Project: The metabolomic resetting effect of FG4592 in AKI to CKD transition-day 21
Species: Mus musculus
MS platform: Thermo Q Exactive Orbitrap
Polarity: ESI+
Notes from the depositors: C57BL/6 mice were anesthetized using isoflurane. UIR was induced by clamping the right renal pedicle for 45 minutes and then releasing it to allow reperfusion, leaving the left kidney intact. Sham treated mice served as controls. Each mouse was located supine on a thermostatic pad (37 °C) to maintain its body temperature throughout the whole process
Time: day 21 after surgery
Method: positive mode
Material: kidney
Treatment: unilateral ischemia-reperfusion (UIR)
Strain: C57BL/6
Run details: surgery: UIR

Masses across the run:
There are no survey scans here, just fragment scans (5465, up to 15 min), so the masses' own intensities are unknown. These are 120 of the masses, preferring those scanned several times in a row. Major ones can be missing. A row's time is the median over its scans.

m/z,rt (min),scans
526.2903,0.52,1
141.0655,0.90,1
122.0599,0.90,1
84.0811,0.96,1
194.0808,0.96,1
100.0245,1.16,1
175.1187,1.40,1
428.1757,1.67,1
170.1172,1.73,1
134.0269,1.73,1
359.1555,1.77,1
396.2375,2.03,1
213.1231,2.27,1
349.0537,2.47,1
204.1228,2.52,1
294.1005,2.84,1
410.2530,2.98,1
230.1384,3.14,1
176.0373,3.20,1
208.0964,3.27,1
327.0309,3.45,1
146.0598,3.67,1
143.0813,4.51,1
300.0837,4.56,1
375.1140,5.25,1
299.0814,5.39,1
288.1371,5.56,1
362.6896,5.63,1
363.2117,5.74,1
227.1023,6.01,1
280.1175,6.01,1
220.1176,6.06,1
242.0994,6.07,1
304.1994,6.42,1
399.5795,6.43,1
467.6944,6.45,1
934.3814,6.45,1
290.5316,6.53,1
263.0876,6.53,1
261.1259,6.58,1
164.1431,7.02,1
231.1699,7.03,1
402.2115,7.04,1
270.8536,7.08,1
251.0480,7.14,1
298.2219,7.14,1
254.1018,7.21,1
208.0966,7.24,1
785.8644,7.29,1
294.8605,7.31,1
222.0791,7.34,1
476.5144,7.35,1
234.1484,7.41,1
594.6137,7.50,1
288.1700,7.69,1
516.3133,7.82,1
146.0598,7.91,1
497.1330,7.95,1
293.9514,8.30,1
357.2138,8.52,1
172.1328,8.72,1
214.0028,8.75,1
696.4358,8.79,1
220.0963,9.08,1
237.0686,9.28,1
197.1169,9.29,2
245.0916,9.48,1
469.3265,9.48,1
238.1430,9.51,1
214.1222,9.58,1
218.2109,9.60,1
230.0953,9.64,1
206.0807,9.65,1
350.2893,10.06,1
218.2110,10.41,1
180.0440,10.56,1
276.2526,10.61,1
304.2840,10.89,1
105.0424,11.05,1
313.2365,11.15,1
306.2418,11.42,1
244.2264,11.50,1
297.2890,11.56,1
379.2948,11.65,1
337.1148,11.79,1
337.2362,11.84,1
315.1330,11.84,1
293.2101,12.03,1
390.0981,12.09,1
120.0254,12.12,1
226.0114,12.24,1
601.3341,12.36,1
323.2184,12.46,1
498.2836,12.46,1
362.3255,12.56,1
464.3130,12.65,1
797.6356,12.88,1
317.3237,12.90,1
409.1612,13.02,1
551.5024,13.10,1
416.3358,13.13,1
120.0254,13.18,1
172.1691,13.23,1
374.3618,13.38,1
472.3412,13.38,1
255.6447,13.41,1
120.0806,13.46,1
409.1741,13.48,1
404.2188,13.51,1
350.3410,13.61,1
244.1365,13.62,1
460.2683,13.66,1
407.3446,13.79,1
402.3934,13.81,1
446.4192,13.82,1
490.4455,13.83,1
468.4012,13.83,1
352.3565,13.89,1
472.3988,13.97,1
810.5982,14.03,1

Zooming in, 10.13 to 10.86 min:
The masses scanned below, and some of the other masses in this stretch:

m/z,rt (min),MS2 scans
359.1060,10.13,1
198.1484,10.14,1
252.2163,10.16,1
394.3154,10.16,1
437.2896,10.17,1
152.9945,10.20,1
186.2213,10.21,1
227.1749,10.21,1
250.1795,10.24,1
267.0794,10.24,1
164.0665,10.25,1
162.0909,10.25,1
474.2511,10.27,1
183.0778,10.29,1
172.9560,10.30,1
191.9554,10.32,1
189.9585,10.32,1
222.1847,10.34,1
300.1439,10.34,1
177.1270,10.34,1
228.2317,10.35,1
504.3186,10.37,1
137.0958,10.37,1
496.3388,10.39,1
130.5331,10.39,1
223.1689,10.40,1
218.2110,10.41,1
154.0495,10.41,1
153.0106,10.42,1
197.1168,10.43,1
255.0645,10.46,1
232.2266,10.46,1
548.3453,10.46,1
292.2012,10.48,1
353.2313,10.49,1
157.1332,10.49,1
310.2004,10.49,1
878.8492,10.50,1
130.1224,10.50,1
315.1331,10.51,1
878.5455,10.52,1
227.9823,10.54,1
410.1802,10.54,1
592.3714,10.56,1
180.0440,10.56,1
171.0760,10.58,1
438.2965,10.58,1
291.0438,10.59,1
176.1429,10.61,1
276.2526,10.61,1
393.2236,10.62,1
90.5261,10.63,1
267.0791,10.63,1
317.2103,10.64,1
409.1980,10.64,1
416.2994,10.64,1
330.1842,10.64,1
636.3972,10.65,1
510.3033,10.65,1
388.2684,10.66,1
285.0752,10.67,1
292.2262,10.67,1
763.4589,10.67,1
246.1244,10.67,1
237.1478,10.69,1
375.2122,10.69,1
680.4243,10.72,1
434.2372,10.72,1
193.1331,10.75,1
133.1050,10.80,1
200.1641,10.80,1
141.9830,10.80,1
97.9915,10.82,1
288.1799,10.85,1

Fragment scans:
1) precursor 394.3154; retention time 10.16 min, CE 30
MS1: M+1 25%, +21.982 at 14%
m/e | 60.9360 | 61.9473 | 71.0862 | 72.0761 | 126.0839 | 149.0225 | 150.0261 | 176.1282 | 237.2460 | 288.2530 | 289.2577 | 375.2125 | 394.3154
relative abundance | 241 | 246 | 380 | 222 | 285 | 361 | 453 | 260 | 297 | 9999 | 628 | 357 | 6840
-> Tentative formulas, best first: C20H44NO6+ 0.71.

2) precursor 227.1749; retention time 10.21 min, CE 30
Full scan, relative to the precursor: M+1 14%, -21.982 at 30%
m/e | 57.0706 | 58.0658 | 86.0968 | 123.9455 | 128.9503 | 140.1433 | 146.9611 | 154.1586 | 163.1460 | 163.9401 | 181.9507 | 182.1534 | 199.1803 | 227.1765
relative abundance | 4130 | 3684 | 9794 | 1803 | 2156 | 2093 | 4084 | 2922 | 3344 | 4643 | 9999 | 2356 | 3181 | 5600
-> Ion C12H23N2O2+, likely [M+H]+ of C12H22N2O2; structure open.

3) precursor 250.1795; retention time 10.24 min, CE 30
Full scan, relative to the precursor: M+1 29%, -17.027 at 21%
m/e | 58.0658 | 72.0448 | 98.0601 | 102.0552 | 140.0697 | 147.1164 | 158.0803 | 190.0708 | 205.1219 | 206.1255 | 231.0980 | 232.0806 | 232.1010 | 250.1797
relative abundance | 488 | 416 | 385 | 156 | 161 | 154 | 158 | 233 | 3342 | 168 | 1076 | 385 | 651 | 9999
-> Tentative composition C15H24NO2+. Confidence 0.68.
Peak assignments: 250.1797: C15H24NO2+ precursor; 205.1219: C13H17O2+ loss of C2H7N; 147.1164: C11H15+; 102.0552: C4H8NO2+; 98.0601: C5H8NO+; 72.0448: C3H6NO+; 58.0658: C3H8N+

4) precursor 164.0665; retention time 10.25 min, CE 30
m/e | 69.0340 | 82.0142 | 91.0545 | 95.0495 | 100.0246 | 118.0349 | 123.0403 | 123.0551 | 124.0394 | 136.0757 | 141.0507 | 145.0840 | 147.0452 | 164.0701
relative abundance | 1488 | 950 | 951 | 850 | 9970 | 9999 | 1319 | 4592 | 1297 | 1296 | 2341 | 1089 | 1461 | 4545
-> Small ions: 91.0545 C7H7+. The spectrum may be mixed.

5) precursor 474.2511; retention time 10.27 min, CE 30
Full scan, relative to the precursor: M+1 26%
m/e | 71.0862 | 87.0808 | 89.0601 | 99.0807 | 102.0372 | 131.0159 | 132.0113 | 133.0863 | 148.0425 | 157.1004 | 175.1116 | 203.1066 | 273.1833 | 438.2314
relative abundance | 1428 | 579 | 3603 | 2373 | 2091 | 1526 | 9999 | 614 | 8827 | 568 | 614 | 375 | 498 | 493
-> Small ions: 133.0863 C6H13O3+, 99.0807 C6H11O+, 89.0601 C4H9O2+, 87.0808 C5H11O+, 71.0862 C5H11+. Possible markers: 89.0601 (polyethylene glycol unit). Tentative formulas, best first: C23H40NO7S+ 0.45.

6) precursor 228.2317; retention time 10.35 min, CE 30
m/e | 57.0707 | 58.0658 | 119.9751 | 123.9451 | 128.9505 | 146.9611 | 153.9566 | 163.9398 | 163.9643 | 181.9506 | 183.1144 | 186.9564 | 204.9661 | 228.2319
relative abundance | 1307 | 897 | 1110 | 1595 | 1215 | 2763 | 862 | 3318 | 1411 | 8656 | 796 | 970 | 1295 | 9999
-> Likely inorganic or metal-containing ion. A better scan would help confirm this. Confidence 0.78. The spectrum may be mixed.

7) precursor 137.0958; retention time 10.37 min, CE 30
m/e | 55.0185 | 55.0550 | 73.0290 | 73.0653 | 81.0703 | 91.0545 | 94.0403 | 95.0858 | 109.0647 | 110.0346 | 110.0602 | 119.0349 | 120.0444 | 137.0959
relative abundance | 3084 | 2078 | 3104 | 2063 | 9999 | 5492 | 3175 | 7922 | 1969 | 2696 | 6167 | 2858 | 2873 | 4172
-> Ion C9H13O+, likely [M+H]+ of C9H12O; structure open. Confidence 0.75. The spectrum may be mixed.
Peak assignments: 137.0959: C9H13O+ precursor; 109.0647: C7H9O+ loss of C2H4; 95.0858: C7H11+ loss of C2H2O; 91.0545: C7H7+ loss of C2H6O; 81.0703: C6H9+ loss of C3H4O; 73.0653: C4H9O+ loss of C5H4; 55.0550: C4H7+ loss of C5H6O; 55.0185: C3H3O+ loss of C6H10

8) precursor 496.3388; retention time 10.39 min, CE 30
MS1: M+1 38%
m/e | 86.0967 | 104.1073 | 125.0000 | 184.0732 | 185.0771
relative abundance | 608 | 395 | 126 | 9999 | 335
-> Level 3: LPC 16:0 | C24H50NO7P | [M+H]+. Branching and the place of the chain on the backbone are not determined.
Peak assignments: 184.0732: C5H15NO4P+; 86.0967: C5H12N+

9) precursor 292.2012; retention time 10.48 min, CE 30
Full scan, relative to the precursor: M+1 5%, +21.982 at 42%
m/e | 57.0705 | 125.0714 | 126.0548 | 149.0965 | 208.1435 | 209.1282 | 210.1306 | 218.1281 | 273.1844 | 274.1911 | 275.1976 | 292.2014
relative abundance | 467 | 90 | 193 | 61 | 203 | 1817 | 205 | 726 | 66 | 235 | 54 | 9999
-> Ion C16H26N3O2+, likely [M+H]+ of C16H25N3O2; structure open. Confidence 0.99. Class: Organonitrogen compounds.
Peak assignments: 292.2014: C16H26N3O2+ precursor; 274.1911: C16H24N3O+ loss of H2O; 218.1281: C12H16N3O+ loss of C4H10O; 209.1282: C11H17N2O2+ loss of C5H9N; 126.0548: C6H8NO2+; 125.0714: C6H9N2O+; 57.0705: C4H9+

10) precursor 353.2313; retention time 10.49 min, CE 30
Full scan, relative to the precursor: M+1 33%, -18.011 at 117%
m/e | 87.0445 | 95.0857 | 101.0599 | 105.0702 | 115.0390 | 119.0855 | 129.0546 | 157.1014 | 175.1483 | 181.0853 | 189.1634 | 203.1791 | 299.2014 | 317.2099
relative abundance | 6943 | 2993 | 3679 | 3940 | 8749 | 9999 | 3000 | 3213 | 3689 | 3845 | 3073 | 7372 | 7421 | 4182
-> Tentatively the lipid FA 20:4;O3 (C20H32O5, [M+H]+). Confidence 0.51.
Peak assignments: 299.2014: C20H27O2+ loss of 3 H2O; 203.1791: C15H23+; 189.1634: C14H21+; 181.0853: C10H13O3+; 175.1483: C13H19+; 157.1014: C12H13+; 129.0546: C6H9O3+; 119.0855: C9H11+; 115.0390: C5H7O3+; 105.0702: C8H9+; 101.0599: C5H9O2+; 95.0857: C7H11+; 87.0445: C4H7O2+

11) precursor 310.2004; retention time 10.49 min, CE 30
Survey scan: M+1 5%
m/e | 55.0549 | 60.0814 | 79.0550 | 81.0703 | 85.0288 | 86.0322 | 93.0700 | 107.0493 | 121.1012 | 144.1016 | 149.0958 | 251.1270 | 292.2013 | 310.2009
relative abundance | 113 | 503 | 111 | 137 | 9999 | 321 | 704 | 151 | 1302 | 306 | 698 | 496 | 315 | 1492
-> Lipid: CAR 10:3 (C17H27NO4, [M+H]+). The chain is known only by its carbons and double bonds.
Peak assignments: 310.2009: C17H28NO4+ precursor; 149.0958: C10H13O+; 121.1012: C9H13+; 93.0700: C7H9+; 85.0288: C4H5O2+; 60.0814: C3H10N+

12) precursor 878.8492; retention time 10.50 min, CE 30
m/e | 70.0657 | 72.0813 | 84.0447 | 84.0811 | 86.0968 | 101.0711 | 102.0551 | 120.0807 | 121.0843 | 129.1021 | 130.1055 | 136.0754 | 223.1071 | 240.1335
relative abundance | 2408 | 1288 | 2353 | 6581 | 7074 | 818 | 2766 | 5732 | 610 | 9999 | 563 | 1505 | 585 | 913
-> Small ions: 129.1021 C6H13N2O+, 120.0807 C8H10N+, 102.0551 C4H8NO2+, 101.0711 C4H9N2O+, 86.0968 C5H12N+, 84.0811 C5H10N+, 84.0447 C4H6NO+, 72.0813 C4H10N+, 70.0657 C4H8N+. Possible markers: 120.0807 (phenylalanine immonium), 86.0968 (leucine or isoleucine immonium), 84.0811 (lysine or pipecolate immonium). The spectrum may be mixed.

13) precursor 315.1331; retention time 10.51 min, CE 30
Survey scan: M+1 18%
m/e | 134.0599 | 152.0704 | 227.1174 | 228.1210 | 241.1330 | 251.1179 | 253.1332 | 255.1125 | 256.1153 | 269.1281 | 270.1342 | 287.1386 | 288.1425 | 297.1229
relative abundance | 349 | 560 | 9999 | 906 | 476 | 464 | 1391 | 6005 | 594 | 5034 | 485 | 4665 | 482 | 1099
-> Ion C17H19N2O4+, likely [M+H]+ of C17H18N2O4; structure open. Confidence 0.81. Class: Tetrapyrroles and derivatives.
Ranked candidates for C17H18N2O4 [M+H]+: C=CC1=C(C)C(=O)NC1=Cc1[nH]c(C=O)c(CCC(=O)O)c1C (27%); C=CC1=C(C)C(=Cc2[nH]c(C=O)c(CCC(=O)O)c2C)NC1=O (6%); something else (67%)
Peak assignments: 297.1229: C17H17N2O3+ loss of H2O; 287.1386: C16H19N2O3+ loss of CO; 269.1281: C16H17N2O2+ loss of CH2O2; 255.1125: C15H15N2O2+ loss of C2H4O2; 253.1332: C16H17N2O+ loss of CH2O3; 251.1179: C16H15N2O+ loss of CH2O2 + H2O; 241.1330: C15H17N2O+ loss of C2H2O3; 227.1174: C14H15N2O+ loss of C3H4O3; 152.0704: C8H10NO2+

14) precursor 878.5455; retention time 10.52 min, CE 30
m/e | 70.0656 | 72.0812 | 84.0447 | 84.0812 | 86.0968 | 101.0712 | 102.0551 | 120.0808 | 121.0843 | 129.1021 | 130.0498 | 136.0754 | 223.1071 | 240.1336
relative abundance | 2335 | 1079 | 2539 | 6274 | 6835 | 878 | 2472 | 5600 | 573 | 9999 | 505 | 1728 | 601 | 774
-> Small ions: 130.0498 C5H8NO3+, 129.1021 C6H13N2O+, 120.0808 C8H10N+, 102.0551 C4H8NO2+, 101.0712 C4H9N2O+, 86.0968 C5H12N+, 84.0812 C5H10N+, 84.0447 C4H6NO+, 72.0812 C4H10N+, 70.0656 C4H8N+. Possible markers: 120.0808 (phenylalanine immonium), 86.0968 (leucine or isoleucine immonium), 84.0812 (lysine or pipecolate immonium). The spectrum may be mixed.

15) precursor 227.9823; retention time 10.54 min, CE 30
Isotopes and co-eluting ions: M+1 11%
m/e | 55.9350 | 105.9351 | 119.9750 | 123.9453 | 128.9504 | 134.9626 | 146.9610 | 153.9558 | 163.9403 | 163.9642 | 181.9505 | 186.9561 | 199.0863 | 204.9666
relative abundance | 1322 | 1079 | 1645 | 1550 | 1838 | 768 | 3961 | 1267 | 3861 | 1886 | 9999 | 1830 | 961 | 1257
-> Likely inorganic or metal-containing ion. Confidence 0.80.

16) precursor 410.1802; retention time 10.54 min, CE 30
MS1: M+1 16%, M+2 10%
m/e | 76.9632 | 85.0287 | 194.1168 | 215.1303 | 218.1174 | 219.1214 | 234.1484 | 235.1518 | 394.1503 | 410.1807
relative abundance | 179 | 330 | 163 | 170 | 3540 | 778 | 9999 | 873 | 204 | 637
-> Ion C20H28NO8+, likely [M+H]+ of C20H27NO8; structure open. Confidence 0.73.
Peak assignments: 410.1807: C20H28NO8+ precursor; 234.1484: C14H20NO2+; 218.1174: C13H16NO2+

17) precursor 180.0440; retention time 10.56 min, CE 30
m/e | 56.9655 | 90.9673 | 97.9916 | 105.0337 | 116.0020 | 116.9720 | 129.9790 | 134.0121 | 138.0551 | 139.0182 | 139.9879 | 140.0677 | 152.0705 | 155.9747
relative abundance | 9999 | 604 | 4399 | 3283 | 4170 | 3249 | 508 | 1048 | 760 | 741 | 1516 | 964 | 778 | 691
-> Likely calcium adduct ion: CaC6H10N3O+. Confidence 0.52. The spectrum may be mixed.

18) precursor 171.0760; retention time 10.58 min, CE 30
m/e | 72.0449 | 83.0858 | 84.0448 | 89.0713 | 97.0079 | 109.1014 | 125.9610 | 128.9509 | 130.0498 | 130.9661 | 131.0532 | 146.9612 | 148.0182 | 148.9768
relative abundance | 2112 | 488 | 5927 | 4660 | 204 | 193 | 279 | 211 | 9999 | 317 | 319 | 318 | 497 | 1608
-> The ion is C7H11N2O3+. Confidence 1.00. Class: Carboxylic acids and derivatives.
Peak assignments: 130.0498: C5H8NO3+ loss of C2H3N; 89.0713: C3H9N2O+ loss of C4H2O2; 84.0448: C4H6NO+ loss of C3H5NO2; 83.0858: C6H11+ loss of CN2O3; 72.0449: C3H6NO+ loss of C4H5NO2

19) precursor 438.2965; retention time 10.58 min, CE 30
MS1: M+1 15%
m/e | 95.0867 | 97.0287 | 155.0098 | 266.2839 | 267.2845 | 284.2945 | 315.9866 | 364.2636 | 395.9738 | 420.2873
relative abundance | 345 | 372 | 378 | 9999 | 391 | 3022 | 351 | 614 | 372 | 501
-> C21H44NO6P, seen as [M+H]+: LPE O-16:1. The chain is known only by its carbons and double bonds. Compound class: ether lysophosphatidylethanolamine.
Peak assignments: 420.2873: C21H43NO5P+ loss of H2O; 284.2945: C18H38NO+; 266.2839: C18H36N+; 155.0098: C3H8O5P+

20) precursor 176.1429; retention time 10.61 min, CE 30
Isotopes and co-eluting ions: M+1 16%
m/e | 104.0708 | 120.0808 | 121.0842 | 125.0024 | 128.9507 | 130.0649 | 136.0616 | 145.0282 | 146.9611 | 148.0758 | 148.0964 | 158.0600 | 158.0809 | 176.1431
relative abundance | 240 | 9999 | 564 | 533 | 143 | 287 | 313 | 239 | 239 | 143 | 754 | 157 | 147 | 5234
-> The ion is C12H18N+. Confidence 1.00.
Peak assignments: 176.1431: C12H18N+ precursor; 120.0808: C8H10N+ loss of C4H8

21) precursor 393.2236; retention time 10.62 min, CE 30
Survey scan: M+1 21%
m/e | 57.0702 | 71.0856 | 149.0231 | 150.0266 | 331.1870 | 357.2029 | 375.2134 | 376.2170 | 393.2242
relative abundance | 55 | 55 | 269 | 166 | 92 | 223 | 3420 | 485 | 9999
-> Tentatively 6-keto-PGF1a, CCCCCC(O)C=CC1C(O)CC(O)C1CC(=O)CCCCC(=O)O (C20H34O6, [M+Na]+). Confidence 0.64. Class: Fatty Acyls.
Ranked candidates for C20H34O6 [M+Na]+: 6-keto-PGF1a, CCCCCC(O)C=CC1C(O)CC(O)C1CC(=O)CCCCC(=O)O (64%); TXB2, CCCCCC(O)C=CC1OC(O)CC(O)C1CC=CCCCC(=O)O (12%); 19R-Hydroxy-PGE1, CC(O)CCCC(O)C=CC1C(O)CC(=O)C1CCCCCCC(=O)O (6%); something else (18%)
Peak assignments: 393.2242: C20H34NaO6+ precursor; 375.2134: C20H32NaO5+ loss of H2O; 149.0231: C8H5O3+

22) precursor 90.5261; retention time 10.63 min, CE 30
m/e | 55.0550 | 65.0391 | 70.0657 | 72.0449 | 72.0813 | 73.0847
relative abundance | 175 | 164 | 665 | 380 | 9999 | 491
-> Unknown. The spectrum may be mixed.

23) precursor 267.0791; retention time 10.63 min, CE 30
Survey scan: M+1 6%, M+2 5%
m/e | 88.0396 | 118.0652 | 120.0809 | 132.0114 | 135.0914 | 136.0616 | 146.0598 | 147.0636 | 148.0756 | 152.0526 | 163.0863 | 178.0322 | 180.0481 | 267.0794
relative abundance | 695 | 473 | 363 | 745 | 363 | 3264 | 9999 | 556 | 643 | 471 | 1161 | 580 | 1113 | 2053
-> Small ions: 136.0616 C5H6N5+, 88.0396 C3H6NO2+. Possible markers: 136.0616 (protonated adenine).

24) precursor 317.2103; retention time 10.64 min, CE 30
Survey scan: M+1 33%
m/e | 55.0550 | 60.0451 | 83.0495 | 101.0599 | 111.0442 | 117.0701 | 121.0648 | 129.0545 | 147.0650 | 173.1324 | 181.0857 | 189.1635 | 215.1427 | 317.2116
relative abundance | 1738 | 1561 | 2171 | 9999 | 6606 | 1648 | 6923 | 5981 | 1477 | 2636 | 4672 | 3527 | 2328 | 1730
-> The ion is C20H29O3+. Confidence 1.00.
Peak assignments: 317.2116: C20H29O3+ precursor; 215.1427: C15H19O+; 189.1635: C14H21+; 181.0857: C10H13O3+; 173.1324: C13H17+; 129.0545: C6H9O3+; 121.0648: C8H9O+; 117.0701: C9H9+; 111.0442: C6H7O2+; 101.0599: C5H9O2+; 83.0495: C5H7O+; 55.0550: C4H7+

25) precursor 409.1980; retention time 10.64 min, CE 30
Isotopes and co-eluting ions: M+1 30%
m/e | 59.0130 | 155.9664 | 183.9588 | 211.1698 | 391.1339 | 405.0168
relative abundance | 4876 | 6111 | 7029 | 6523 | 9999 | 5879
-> Comes out with scan 21, and the two masses fit one molecule, C20H34O6, as [M+Na]+ there and [M+K]+ here. The ion is then C20H34KO6+.

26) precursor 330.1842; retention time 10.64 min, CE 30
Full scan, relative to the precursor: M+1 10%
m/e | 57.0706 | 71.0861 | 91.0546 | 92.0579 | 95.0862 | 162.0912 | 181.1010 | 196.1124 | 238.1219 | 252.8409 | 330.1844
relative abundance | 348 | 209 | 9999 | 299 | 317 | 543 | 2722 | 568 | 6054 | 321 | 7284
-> Tentative formulas, best first: C15H28N3O3S+ 0.60. Top candidate: [M+H]+ of C15H27N3O3S. Assuming C15H28N3O3S+: assigned ions: 238.1219 C8H20N3O3S+, 162.0912 C10H12NO+, 91.0546 C7H7+.

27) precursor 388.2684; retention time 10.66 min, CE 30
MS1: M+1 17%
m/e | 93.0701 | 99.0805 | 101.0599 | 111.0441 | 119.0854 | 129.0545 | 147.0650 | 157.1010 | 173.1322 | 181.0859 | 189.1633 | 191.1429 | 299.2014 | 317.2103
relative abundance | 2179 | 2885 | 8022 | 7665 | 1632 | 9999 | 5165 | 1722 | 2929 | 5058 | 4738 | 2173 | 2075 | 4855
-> Appears at about the same time as scan 21, and the two masses fit one molecule, C20H34O6, as [M+Na]+ there and [M+NH4]+ here. Tentatively 6-keto-PGF1a, CCCCCC(O)C=CC1C(O)CC(O)C1CC(=O)CCCCC(=O)O (C20H34O6, [M+NH4]+). Confidence 0.58. Class: Fatty Acyls.
Ranked candidates for C20H34O6 [M+NH4]+: 6-keto-PGF1a, CCCCCC(O)C=CC1C(O)CC(O)C1CC(=O)CCCCC(=O)O (58%); CCCCCC(O)C=CC1C(O)CC2OC(C(O)CCCC(=O)O)CC21 (5%); CCCCCC=CCC(O)C=CC(O)C1CC(O)C(CCCC(=O)O)O1 (4%); something else (33%)
Peak assignments: 317.2103: C20H29O3+; 299.2014: C20H27O2+; 191.1429: C13H19O+; 189.1633: C14H21+; 181.0859: C10H13O3+; 173.1322: C13H17+; 157.1010: C12H13+; 147.0650: C6H11O4+; 129.0545: C6H9O3+; 119.0854: C9H11+; 111.0441: C6H7O2+; 101.0599: C5H9O2+; 99.0805: C6H11O+; 93.0701: C7H9+

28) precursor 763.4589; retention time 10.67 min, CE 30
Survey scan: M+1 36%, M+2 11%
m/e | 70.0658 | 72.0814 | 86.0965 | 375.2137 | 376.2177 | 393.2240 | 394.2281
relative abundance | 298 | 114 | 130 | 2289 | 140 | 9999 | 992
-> Comes out with scan 21, and the two masses fit one molecule, C20H34O6, as [M+Na]+ there and [2M+Na]+ here. Tentatively 6-keto-PGF1a, CCCCCC(O)C=CC1C(O)CC(O)C1CC(=O)CCCCC(=O)O (C20H34O6, [2M+Na]+). Confidence 0.55. Class: Fatty Acyls. This ion alone may not settle the call.
Peak assignments: 393.2240: C20H34NaO6+; 375.2137: C20H32NaO5+

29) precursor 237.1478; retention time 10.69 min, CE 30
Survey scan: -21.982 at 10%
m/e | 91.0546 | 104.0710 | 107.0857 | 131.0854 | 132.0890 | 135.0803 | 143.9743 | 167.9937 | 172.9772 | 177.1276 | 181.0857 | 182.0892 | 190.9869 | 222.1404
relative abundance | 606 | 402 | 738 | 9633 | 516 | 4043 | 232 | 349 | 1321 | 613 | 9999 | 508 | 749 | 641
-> The ion is C14H21O3+. Confidence 0.99.
Peak assignments: 181.0857: C10H13O3+ loss of C4H8; 177.1276: C12H17O+ loss of C2H4O2; 135.0803: C9H11O+; 131.0854: C10H11+; 107.0857: C8H11+; 91.0546: C7H7+

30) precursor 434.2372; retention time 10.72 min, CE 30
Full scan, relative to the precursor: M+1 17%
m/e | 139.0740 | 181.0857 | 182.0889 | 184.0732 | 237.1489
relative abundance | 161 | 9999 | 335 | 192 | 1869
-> Ion C20H36NO9+, likely [M+NH4]+ of C20H32O9; structure open. Confidence 0.72.
Peak assignments: 237.1489: C14H21O3+; 181.0857: C10H13O3+

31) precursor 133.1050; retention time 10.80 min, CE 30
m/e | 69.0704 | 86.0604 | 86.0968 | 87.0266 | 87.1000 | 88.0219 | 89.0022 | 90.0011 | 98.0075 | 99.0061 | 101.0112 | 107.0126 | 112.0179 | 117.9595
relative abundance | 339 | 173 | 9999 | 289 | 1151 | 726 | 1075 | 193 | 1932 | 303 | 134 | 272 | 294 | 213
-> Ion C6H14NO2+, likely [M+H]+ of C6H13NO2; structure open. Confidence 0.93. Class: Carboxylic acids and derivatives. The selected precursor is its M+1 isotope peak. The spectrum may be mixed.

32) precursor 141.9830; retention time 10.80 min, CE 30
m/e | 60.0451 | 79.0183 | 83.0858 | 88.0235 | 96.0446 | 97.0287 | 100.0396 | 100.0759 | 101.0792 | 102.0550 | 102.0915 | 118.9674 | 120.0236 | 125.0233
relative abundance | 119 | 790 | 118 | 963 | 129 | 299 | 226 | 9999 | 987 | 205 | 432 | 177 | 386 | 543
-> Small ions: 79.0183 C5H3O+. The spectrum may be mixed.

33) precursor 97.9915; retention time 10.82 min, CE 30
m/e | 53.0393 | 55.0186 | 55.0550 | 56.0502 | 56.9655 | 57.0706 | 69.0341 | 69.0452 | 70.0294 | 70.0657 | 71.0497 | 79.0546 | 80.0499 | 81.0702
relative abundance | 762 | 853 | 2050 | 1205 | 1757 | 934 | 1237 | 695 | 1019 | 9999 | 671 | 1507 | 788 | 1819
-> Unassigned. The spectrum may be mixed.

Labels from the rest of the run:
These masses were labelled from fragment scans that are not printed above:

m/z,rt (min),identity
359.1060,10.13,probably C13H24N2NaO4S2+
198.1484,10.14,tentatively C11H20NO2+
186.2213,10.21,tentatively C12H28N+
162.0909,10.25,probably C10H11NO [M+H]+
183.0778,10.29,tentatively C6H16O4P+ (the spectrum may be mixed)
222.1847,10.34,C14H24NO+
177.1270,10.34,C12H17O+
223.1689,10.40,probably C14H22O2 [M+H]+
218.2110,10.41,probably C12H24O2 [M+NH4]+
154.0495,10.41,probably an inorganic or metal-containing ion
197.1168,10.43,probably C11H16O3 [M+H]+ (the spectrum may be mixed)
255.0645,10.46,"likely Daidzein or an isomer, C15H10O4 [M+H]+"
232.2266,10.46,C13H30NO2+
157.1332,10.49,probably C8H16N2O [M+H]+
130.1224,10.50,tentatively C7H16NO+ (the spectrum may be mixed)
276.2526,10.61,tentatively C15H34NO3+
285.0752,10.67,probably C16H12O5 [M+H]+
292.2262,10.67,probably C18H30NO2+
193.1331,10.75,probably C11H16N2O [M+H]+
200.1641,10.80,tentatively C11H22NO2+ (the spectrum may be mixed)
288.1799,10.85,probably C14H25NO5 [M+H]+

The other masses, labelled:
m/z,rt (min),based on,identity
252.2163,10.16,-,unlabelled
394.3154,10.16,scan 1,unlabelled
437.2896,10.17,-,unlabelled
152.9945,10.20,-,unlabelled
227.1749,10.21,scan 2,probably C12H22N2O2 [M+H]+
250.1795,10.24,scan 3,tentatively C15H24NO2+
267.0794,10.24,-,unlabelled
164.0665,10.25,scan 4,unlabelled
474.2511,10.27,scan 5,unlabelled
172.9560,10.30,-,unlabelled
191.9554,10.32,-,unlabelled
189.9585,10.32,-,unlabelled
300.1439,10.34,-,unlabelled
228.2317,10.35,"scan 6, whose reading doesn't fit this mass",unlabelled
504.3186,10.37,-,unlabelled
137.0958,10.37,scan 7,probably C9H12O [M+H]+ (the spectrum may be mixed)
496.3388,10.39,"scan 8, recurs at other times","LPC 16:0, C24H50NO7P [M+H]+ (perhaps background, or a peak's tail)"
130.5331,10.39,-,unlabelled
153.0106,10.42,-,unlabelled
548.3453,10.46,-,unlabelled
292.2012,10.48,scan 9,probably C16H25N3O2 [M+H]+
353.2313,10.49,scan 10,"tentatively FA 20:4;O3, C20H32O5 [M+H]+"
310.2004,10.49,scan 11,"CAR 10:3, C17H27NO4 [M+H]+"
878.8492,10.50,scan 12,unlabelled
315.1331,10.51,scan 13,probably C17H18N2O4 [M+H]+
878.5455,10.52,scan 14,unlabelled
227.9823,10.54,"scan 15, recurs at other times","probably an inorganic or metal-containing ion (perhaps background, or a peak's tail)"
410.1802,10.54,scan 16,probably C20H27NO8 [M+H]+
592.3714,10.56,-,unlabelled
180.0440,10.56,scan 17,probably a calcium adduct ion
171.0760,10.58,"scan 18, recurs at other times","C7H11N2O3+ (perhaps background, or a peak's tail)"
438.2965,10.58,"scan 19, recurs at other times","putatively LPE O-16:1, C21H44NO6P [M+H]+ (perhaps background, or a peak's tail)"
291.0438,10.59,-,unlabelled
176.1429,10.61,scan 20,C12H18N+
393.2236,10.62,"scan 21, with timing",probably [M+Na]+ of the molecule that gives 388.2684 (tentatively 6-keto-PGF1a)
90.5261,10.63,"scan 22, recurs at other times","unlabelled (perhaps background, or a peak's tail)"
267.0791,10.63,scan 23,unlabelled
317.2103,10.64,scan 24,C20H29O3+
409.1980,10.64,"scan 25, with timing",probably [M+K]+ of the molecule that gives 388.2684 (tentatively 6-keto-PGF1a)
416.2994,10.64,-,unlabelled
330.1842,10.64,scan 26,unlabelled
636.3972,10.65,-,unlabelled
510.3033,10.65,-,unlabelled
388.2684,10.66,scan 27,"tentatively 6-keto-PGF1a, C20H34O6 [M+NH4]+"
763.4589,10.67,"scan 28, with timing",probably [2M+Na]+ of the molecule that gives 388.2684 (tentatively 6-keto-PGF1a)
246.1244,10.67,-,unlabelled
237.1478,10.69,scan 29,C14H21O3+
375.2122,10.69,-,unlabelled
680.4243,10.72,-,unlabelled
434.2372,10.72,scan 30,probably C20H32O9 [M+NH4]+
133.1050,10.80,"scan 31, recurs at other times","perhaps an isotope peak of C6H14NO2+ (perhaps background, or a peak's tail)"
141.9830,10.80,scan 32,unlabelled
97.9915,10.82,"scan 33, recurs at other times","unlabelled (perhaps background, or a peak's tail)"

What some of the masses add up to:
- At 10.66 min, 4 masses probably come from one molecule, tentatively 6-keto-PGF1a (C20H34O6): 388.2684 [M+NH4]+, 393.2236 [M+Na]+, 409.1980 [M+K]+ and 763.4589 [2M+Na]+.